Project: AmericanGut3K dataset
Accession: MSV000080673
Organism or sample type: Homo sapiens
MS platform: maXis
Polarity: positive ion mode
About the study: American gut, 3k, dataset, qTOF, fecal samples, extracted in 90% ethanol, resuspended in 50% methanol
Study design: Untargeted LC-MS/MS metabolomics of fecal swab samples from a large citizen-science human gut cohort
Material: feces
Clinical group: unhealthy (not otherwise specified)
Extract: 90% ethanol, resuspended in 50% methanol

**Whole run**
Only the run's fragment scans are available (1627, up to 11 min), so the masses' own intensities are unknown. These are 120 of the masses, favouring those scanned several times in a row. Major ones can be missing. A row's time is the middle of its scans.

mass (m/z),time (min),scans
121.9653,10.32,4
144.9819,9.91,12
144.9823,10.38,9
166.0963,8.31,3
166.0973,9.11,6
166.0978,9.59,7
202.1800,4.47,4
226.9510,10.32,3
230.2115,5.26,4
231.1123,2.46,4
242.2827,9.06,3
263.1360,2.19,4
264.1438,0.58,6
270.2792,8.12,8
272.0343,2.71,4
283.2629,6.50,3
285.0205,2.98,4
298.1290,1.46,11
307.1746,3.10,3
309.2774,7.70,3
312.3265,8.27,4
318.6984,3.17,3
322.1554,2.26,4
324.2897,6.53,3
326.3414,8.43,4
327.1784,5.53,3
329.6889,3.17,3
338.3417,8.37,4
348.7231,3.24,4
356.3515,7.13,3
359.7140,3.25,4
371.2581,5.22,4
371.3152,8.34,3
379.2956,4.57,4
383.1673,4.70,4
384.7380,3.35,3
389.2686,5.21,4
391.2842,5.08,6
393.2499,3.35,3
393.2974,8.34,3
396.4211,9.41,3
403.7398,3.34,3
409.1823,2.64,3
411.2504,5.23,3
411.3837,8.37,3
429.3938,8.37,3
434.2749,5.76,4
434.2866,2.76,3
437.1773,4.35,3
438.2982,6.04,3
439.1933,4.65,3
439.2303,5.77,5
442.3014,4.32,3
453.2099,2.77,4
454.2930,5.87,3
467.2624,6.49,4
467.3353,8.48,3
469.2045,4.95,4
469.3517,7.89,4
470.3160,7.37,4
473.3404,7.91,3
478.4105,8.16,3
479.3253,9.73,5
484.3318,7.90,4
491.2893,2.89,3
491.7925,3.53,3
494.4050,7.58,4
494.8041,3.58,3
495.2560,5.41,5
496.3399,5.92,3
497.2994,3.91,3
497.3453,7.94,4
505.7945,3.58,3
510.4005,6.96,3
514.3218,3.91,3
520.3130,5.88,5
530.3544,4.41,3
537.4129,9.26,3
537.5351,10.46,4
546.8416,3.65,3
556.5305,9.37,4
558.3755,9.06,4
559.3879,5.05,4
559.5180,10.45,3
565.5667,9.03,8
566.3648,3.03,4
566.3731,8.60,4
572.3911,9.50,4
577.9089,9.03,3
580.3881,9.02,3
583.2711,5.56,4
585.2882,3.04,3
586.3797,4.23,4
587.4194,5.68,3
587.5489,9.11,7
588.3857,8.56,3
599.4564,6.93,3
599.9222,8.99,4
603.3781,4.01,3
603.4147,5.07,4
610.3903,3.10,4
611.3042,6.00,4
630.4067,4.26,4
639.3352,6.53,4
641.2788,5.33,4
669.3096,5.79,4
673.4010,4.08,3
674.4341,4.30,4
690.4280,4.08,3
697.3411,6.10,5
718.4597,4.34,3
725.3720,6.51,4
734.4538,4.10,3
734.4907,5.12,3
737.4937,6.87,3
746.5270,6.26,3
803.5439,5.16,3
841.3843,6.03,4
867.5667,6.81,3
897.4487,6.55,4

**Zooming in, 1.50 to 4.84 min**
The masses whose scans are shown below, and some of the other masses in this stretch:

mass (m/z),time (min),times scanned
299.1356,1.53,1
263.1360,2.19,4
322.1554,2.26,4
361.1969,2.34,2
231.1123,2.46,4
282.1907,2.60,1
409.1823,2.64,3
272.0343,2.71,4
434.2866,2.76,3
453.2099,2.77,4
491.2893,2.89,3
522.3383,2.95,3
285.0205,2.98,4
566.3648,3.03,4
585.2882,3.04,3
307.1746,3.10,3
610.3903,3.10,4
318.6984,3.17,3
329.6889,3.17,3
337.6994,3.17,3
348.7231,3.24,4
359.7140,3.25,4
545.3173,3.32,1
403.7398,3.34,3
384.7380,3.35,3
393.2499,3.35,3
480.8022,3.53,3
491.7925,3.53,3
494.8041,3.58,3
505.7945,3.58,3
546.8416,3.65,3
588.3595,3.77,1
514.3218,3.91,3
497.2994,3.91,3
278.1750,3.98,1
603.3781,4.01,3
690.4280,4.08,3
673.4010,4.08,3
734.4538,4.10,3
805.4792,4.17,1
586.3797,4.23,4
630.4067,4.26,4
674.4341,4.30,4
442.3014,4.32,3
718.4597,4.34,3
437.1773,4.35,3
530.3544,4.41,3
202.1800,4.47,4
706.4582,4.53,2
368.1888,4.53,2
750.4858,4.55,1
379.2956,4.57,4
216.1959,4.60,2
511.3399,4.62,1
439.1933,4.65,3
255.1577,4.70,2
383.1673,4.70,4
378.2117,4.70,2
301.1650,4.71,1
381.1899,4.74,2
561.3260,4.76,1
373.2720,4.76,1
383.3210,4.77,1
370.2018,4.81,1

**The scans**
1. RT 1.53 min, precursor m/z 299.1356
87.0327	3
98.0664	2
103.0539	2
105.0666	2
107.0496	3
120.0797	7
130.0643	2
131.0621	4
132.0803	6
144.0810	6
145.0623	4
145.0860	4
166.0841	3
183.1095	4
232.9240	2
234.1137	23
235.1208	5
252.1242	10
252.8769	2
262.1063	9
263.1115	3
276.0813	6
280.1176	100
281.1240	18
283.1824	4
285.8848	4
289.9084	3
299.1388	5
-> Candidate ion formulas, none certain: C10H24N2O6P+, score 0.14. Neutral losses: H2O to 281.1240. Small ions: 144.0810 C10H10N+, 132.0803 C9H10N+, 120.0797 C8H10N+.

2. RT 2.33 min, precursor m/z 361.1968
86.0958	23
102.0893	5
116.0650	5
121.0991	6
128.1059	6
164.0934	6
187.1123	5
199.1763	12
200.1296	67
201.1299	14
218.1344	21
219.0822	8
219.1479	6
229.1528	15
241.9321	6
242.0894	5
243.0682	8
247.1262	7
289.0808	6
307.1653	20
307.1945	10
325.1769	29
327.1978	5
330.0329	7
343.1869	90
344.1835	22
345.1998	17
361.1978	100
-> Best ion formula, uncertain: C16H29N2O7+. A better scan would help confirm this. Confidence 0.79.
Annotated peaks:
  361.1978 = C16H29N2O7+ precursor
  343.1869 = C16H27N2O6+
  325.1769 = C16H25N2O5+
  307.1653 = C16H23N2O4+
  229.1528 = C11H21N2O3+
  219.1479 = C13H19N2O+
  200.1296 = C13H16N2+•
  187.1123 = C13H15O+
  128.1059 = C7H14NO+
  86.0958 = C5H12N+

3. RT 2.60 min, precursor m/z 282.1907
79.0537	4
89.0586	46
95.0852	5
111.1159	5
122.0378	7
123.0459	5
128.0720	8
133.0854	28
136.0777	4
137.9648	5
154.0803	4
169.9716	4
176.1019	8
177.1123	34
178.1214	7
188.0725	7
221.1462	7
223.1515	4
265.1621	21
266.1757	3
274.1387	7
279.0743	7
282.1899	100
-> Composition C12H28NO6+; not identified further. Confidence 0.94.
Annotated peaks:
  282.1899 = C12H28NO6+ precursor
  178.1214 = C11H16NO+
  177.1123 = C8H17O4+
  133.0854 = C6H13O3+
  111.1159 = C8H15+
  95.0852 = C7H11+
  89.0586 = C4H9O2+
  79.0537 = C6H7+

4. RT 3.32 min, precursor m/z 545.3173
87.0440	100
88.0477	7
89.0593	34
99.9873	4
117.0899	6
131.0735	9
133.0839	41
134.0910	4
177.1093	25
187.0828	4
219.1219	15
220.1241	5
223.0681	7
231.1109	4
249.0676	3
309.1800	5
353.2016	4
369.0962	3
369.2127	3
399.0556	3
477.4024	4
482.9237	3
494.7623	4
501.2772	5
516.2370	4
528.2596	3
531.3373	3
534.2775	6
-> Composition C24H49O13+; not identified further. Confidence 0.98.
Annotated peaks:
  219.1219 = C10H19O5+
  117.0899 = C6H13O2+
  89.0593 = C4H9O2+
  87.0440 = C4H7O2+

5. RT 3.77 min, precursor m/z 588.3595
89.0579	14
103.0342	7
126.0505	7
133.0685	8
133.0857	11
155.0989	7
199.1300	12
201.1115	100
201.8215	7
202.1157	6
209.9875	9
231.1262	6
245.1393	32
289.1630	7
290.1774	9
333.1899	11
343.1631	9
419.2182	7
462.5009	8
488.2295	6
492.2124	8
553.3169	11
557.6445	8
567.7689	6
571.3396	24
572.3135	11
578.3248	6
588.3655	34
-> C26H54NO13+; most likely C26H50O13 as [M+NH4]+. No structure assigned. A better scan would help confirm this. Confidence 0.80.
Candidates for C26H50O13 [M+NH4]+, with the chance of each:
  O=C(CCCCCCC(=O)OCCOCCOCCOCCOCCO)OCCOCCOCCOCCO (in silico): 14%
  none of these: 86%
Annotated peaks:
  488.2295 = C19H38NO13+
  289.1630 = C14H25O6+
  245.1393 = C12H21O5+
  209.9875 = C4H4NO9+
  201.1115 = C10H17O4+
  133.0857 = C6H13O3+

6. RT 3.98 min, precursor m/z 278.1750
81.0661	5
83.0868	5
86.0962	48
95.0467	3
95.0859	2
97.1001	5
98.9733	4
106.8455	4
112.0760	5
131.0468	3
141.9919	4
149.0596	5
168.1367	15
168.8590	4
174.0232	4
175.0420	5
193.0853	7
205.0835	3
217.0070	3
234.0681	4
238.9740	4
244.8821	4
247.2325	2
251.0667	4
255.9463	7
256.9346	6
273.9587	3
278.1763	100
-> C16H24NO3+; most likely C16H23NO3 as [M+H]+. No structure assigned. Confidence 0.93.
Annotated peaks:
  278.1763 = C16H24NO3+ precursor
  193.0853 = C11H13O3+
  149.0596 = C9H9O2+
  112.0760 = C6H10NO+
  97.1001 = C7H13+
  95.0859 = C7H11+
  86.0962 = C5H12N+

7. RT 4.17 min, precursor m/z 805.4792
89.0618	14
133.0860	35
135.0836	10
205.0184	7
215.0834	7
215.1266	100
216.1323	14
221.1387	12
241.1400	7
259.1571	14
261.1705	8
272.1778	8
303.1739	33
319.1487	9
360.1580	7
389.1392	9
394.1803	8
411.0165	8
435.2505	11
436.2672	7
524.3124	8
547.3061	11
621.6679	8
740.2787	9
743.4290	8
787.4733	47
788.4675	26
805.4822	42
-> Composition C37H73O18+; not identified further. Another ion of the same compound would help confirm this. Confidence 0.90.
Annotated peaks:
  805.4822 = C37H73O18+ precursor
  435.2505 = C28H35O4+
  389.1392 = C24H21O5+
  319.1487 = C25H19+
  303.1739 = C22H23O+
  261.1705 = C13H25O5+
  221.1387 = C10H21O5+
  215.1266 = C11H19O4+
  133.0860 = C6H13O3+

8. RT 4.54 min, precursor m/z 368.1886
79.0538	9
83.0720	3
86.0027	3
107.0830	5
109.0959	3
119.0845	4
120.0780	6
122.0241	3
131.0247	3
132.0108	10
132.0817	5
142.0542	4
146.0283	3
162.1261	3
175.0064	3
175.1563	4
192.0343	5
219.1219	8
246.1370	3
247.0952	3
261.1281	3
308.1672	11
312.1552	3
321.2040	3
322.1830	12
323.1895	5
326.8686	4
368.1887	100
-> Best ion formula, uncertain: C19H30NO4S+. A better scan would help confirm this. Confidence 0.81.
Annotated peaks:
  368.1887 = C19H30NO4S+ precursor
  323.1895 = C18H29NO2S+•
  322.1830 = C18H28NO2S+
  321.2040 = C19H29O4+
  308.1672 = C17H26NO2S+
  247.0952 = C14H15O4+
  175.0064 = C6H7O4S+
  132.0108 = C4H6NO2S+
  122.0241 = C6H4NO2+
  119.0845 = C9H11+
  79.0538 = C6H7+

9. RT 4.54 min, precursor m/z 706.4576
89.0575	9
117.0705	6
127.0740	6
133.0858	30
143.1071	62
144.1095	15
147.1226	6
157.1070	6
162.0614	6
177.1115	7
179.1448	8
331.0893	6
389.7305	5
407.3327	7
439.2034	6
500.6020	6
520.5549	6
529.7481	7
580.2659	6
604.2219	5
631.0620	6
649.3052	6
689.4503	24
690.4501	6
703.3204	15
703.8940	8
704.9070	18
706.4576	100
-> Best ion formula, uncertain: C32H68NO15+. A better scan would help confirm this. Confidence 0.77.
Annotated peaks:
  706.4576 = C32H68NO15+ precursor
  177.1115 = C8H17O4+
  143.1071 = C8H15O2+
  133.0858 = C6H13O3+
  117.0705 = C9H9+

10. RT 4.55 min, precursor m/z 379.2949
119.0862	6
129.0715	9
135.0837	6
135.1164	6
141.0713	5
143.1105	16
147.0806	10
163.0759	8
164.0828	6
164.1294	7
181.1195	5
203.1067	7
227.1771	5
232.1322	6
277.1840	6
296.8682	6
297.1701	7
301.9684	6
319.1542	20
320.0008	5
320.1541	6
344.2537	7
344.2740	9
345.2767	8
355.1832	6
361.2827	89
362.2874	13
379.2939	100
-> Best ion formula, uncertain: C22H39N2O3+. Confidence 0.58.
Annotated peaks:
  379.2939 = C22H39N2O3+ precursor
  361.2827 = C22H37N2O2+
  203.1067 = C13H15O2+
  163.0759 = C10H11O2+
  147.0806 = C10H11O+
  135.1164 = C10H15+
  119.0862 = C9H11+

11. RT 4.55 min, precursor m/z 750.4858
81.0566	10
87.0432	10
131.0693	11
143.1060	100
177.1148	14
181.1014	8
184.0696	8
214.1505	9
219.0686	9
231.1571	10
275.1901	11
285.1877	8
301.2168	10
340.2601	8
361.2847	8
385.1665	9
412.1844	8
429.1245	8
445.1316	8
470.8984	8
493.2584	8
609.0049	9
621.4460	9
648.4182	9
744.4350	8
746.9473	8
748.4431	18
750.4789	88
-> Best ion formula, uncertain: C34H72NO16+. A better scan would help confirm this. Confidence 0.68.
Candidates for C34H68O16 [M+NH4]+, with the chance of each:
  CCCCCC(=O)OCCOCCOCCOCCOCCOCCOCCOCCOCCOCCOCCOCCOCCOCCO (in silico): 13%
  none of these: 87%
Annotated peaks:
  750.4789 = C34H72NO16+ precursor
  648.4182 = C29H62NO14+
  301.2168 = C20H29O2+
  231.1571 = C12H23O4+
  181.1014 = C14H13+
  177.1148 = C11H15NO+•
  143.1060 = C8H15O2+
  131.0693 = C6H11O3+
  87.0432 = C4H7O2+

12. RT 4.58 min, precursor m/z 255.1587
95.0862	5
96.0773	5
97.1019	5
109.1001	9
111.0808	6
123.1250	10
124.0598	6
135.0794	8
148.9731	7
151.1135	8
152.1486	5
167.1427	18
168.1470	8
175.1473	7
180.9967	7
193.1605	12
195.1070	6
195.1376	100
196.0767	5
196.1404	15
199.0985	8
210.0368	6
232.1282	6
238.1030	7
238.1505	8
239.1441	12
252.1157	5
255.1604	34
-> C14H23O4+; most likely C14H22O4 as [M+H]+. No structure assigned. Confidence 0.80.
Annotated peaks:
  255.1604 = C14H23O4+ precursor
  195.1376 = C12H19O2+
  175.1473 = C13H19+
  167.1427 = C11H19O+
  135.0794 = C9H11O+
  111.0808 = C7H11O+
  109.1001 = C8H13+
  97.1019 = C7H13+
  95.0862 = C7H11+

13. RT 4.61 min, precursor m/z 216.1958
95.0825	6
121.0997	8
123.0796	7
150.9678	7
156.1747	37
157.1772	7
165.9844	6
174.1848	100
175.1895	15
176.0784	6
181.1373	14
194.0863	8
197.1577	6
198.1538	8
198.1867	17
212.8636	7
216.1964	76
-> C12H26NO2+; most likely C12H25NO2 as [M+H]+. No structure assigned. A better scan would help confirm this. Confidence 0.92.
Candidates for C12H25NO2 [M+H]+, with the chance of each:
  CC(=O)NCCCCCCCCCCO (in silico): 13%
  CCCCCCCCN(CCO)C(C)=O (in silico): 4%
  none of these: 83%
Annotated peaks:
  216.1964 = C12H26NO2+ precursor
  174.1848 = C10H24NO+
  156.1747 = C10H22N+

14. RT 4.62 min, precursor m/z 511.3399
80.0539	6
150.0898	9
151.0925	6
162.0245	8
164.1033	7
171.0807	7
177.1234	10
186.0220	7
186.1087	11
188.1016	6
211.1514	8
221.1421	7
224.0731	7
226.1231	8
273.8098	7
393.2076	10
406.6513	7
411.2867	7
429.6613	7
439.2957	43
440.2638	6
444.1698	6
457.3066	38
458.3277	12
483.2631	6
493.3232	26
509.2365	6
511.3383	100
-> Best ion formula, uncertain: C30H48NaO5+. Another ion of the same compound would help confirm this.

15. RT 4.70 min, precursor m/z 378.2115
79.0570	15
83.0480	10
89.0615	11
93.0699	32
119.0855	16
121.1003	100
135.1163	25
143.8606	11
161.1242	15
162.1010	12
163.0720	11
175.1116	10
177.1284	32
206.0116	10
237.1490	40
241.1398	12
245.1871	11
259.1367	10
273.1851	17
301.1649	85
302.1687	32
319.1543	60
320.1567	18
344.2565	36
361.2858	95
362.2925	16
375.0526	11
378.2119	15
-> Composition C17H32NO8+; not identified further. A better scan would help confirm this. Some main peaks are unassigned, so the spectrum may be mixed.

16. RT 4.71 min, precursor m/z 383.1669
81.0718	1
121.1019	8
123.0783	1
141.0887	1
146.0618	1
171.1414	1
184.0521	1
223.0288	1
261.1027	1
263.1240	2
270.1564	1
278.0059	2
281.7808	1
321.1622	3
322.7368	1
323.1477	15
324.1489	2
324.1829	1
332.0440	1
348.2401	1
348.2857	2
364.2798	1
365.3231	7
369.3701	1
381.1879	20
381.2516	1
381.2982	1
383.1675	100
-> Best ion formula, uncertain: C17H28NaO8+. A better scan would help confirm this.

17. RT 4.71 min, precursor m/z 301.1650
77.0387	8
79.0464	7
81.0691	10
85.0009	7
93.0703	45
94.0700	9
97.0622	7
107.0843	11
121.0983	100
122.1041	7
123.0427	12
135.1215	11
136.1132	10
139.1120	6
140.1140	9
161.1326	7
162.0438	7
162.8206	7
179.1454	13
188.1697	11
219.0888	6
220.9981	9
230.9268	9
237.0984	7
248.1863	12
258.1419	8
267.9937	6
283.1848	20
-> Best ion formula, uncertain: C15H25O6+. Some main peaks are unassigned, so the spectrum may be mixed.

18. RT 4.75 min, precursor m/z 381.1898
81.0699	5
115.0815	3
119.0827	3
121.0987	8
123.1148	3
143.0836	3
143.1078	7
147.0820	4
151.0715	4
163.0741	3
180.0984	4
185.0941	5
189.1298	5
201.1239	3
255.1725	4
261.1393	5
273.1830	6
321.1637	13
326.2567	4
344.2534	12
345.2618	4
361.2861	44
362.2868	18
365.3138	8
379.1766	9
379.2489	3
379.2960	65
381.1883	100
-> Best ion formula, uncertain: C18H30NaO7+. A better scan would help confirm this. Some main peaks are unassigned, so the spectrum may be mixed.

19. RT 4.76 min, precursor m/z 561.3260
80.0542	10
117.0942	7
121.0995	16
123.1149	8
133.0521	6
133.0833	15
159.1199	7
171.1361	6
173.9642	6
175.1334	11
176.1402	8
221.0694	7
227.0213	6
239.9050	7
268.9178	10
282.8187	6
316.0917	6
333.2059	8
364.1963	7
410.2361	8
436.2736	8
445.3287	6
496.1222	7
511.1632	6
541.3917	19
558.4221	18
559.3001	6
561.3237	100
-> Best ion formula, uncertain: C28H49O11+. A better scan would help confirm this.

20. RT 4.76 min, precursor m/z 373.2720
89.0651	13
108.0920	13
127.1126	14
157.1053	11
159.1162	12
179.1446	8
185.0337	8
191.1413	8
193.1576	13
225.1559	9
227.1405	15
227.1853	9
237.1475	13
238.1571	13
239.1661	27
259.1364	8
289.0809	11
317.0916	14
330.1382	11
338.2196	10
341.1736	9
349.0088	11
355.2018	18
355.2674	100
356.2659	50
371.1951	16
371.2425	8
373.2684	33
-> Composition C24H37O3+; not identified further. A better scan would help confirm this. Some main peaks are unassigned, so the spectrum may be mixed.

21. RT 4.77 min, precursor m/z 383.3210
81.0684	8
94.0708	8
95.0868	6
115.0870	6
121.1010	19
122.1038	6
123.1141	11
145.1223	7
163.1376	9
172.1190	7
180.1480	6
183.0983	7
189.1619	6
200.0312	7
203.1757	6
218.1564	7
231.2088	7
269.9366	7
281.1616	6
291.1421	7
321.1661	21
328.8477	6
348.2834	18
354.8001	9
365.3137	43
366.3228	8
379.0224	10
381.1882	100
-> Neutral losses: H2O + NH3 to 348.2834. Small ions: 145.1223 C8H17O2+, 121.1010 C9H13+, 115.0870 C5H11N2O+.

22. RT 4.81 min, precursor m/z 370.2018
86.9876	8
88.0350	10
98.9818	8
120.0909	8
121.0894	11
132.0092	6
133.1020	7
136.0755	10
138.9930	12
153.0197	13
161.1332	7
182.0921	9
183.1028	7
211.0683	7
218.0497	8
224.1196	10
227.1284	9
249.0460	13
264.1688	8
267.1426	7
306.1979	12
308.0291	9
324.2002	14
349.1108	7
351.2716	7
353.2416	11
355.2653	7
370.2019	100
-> Best ion formula, uncertain: C22H28NO4+.

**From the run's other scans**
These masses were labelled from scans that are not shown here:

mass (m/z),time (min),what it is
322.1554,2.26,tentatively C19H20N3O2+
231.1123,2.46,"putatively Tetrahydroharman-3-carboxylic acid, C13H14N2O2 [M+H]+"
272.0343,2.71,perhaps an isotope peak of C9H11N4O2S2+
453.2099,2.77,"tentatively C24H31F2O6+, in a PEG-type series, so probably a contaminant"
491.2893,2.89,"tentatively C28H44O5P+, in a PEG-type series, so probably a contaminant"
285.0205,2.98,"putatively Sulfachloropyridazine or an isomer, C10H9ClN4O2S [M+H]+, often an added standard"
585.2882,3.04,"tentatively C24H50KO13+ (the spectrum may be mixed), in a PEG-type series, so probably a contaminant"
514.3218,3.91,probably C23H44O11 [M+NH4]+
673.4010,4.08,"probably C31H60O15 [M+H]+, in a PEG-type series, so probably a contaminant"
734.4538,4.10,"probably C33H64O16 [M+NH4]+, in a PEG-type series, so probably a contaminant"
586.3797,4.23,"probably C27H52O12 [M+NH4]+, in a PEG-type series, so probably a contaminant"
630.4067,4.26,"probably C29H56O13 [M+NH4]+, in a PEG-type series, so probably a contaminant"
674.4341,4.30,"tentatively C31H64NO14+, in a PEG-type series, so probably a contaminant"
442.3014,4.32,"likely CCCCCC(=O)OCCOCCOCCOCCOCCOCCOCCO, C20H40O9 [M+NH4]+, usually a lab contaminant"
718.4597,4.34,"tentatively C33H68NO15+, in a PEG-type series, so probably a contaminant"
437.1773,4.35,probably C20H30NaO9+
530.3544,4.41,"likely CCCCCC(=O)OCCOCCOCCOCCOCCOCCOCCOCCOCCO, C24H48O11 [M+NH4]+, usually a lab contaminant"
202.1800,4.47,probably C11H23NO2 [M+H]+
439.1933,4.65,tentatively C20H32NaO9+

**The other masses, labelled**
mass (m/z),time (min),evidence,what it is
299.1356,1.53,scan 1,unknown
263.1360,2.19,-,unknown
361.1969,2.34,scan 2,tentatively C16H29N2O7+
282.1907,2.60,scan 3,C12H28NO6+
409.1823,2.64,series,"probably a PEG-type polymer or detergent, one of a series 44.026 Da apart in neutral mass"
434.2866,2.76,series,"probably a PEG-type polymer or detergent, one of a series 44.026 Da apart in neutral mass"
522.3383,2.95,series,"probably a PEG-type polymer or detergent, one of a series 44.026 Da apart in neutral mass"
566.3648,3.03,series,"probably a PEG-type polymer or detergent, one of a series 44.026 Da apart in neutral mass"
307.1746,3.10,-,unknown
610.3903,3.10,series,"probably a PEG-type polymer or detergent, one of a series 44.026 Da apart in neutral mass"
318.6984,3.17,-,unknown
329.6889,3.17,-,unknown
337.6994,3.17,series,"probably a PEG-type polymer or detergent, one of a series 44.026 Da apart in neutral mass"
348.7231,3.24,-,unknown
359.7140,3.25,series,"probably a PEG-type polymer or detergent, one of a series 44.026 Da apart in neutral mass"
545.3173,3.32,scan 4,C24H49O13+
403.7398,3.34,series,"probably a PEG-type polymer or detergent, one of a series 44.026 Da apart in neutral mass"
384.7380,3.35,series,"probably a PEG-type polymer or detergent, one of a series 44.026 Da apart in neutral mass"
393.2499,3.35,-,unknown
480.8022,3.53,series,"probably a PEG-type polymer or detergent, one of a series 44.026 Da apart in neutral mass"
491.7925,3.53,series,"probably a PEG-type polymer or detergent, one of a series 44.026 Da apart in neutral mass"
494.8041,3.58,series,"probably a PEG-type polymer or detergent, one of a series 44.026 Da apart in neutral mass"
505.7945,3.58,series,"probably a PEG-type polymer or detergent, one of a series 44.026 Da apart in neutral mass"
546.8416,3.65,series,"probably a PEG-type polymer or detergent, one of a series 44.026 Da apart in neutral mass"
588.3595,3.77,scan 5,probably C26H50O13 [M+NH4]+
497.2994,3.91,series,"probably a PEG-type polymer or detergent, one of a series 44.026 Da apart in neutral mass"
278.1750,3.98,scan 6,probably C16H23NO3 [M+H]+
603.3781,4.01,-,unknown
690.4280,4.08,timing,"probably [M+NH4]+ of the molecule that gives 673.4010 (C31H60O15), in a PEG-type series, so probably a contaminant"
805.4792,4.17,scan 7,"probably C37H73O18+, in a PEG-type series, so probably a contaminant"
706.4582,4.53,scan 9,"tentatively C32H68NO15+, in a PEG-type series, so probably a contaminant"
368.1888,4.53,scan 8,tentatively C19H30NO4S+
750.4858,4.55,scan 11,"tentatively C34H72NO16+, in a PEG-type series, so probably a contaminant"
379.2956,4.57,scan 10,tentatively C22H39N2O3+
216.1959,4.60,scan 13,probably C12H25NO2 [M+H]+
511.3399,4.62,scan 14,tentatively C30H48NaO5+
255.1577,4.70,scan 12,probably C14H22O4 [M+H]+
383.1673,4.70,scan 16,tentatively C17H28NaO8+
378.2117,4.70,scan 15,probably C17H32NO8+ (the spectrum may be mixed)
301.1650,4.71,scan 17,tentatively C15H25O6+ (the spectrum may be mixed)
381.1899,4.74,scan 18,tentatively C18H30NaO7+ (the spectrum may be mixed)
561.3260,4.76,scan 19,tentatively C28H49O11+
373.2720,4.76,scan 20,probably C24H37O3+ (the spectrum may be mixed)
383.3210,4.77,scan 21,unknown
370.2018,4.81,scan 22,tentatively C22H28NO4+

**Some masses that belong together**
- At 4.08 min, 2 masses probably come from one molecule, C31H60O15, in a PEG-type series, so probably a contaminant: 673.4010 [M+H]+ and 690.4280 [M+NH4]+.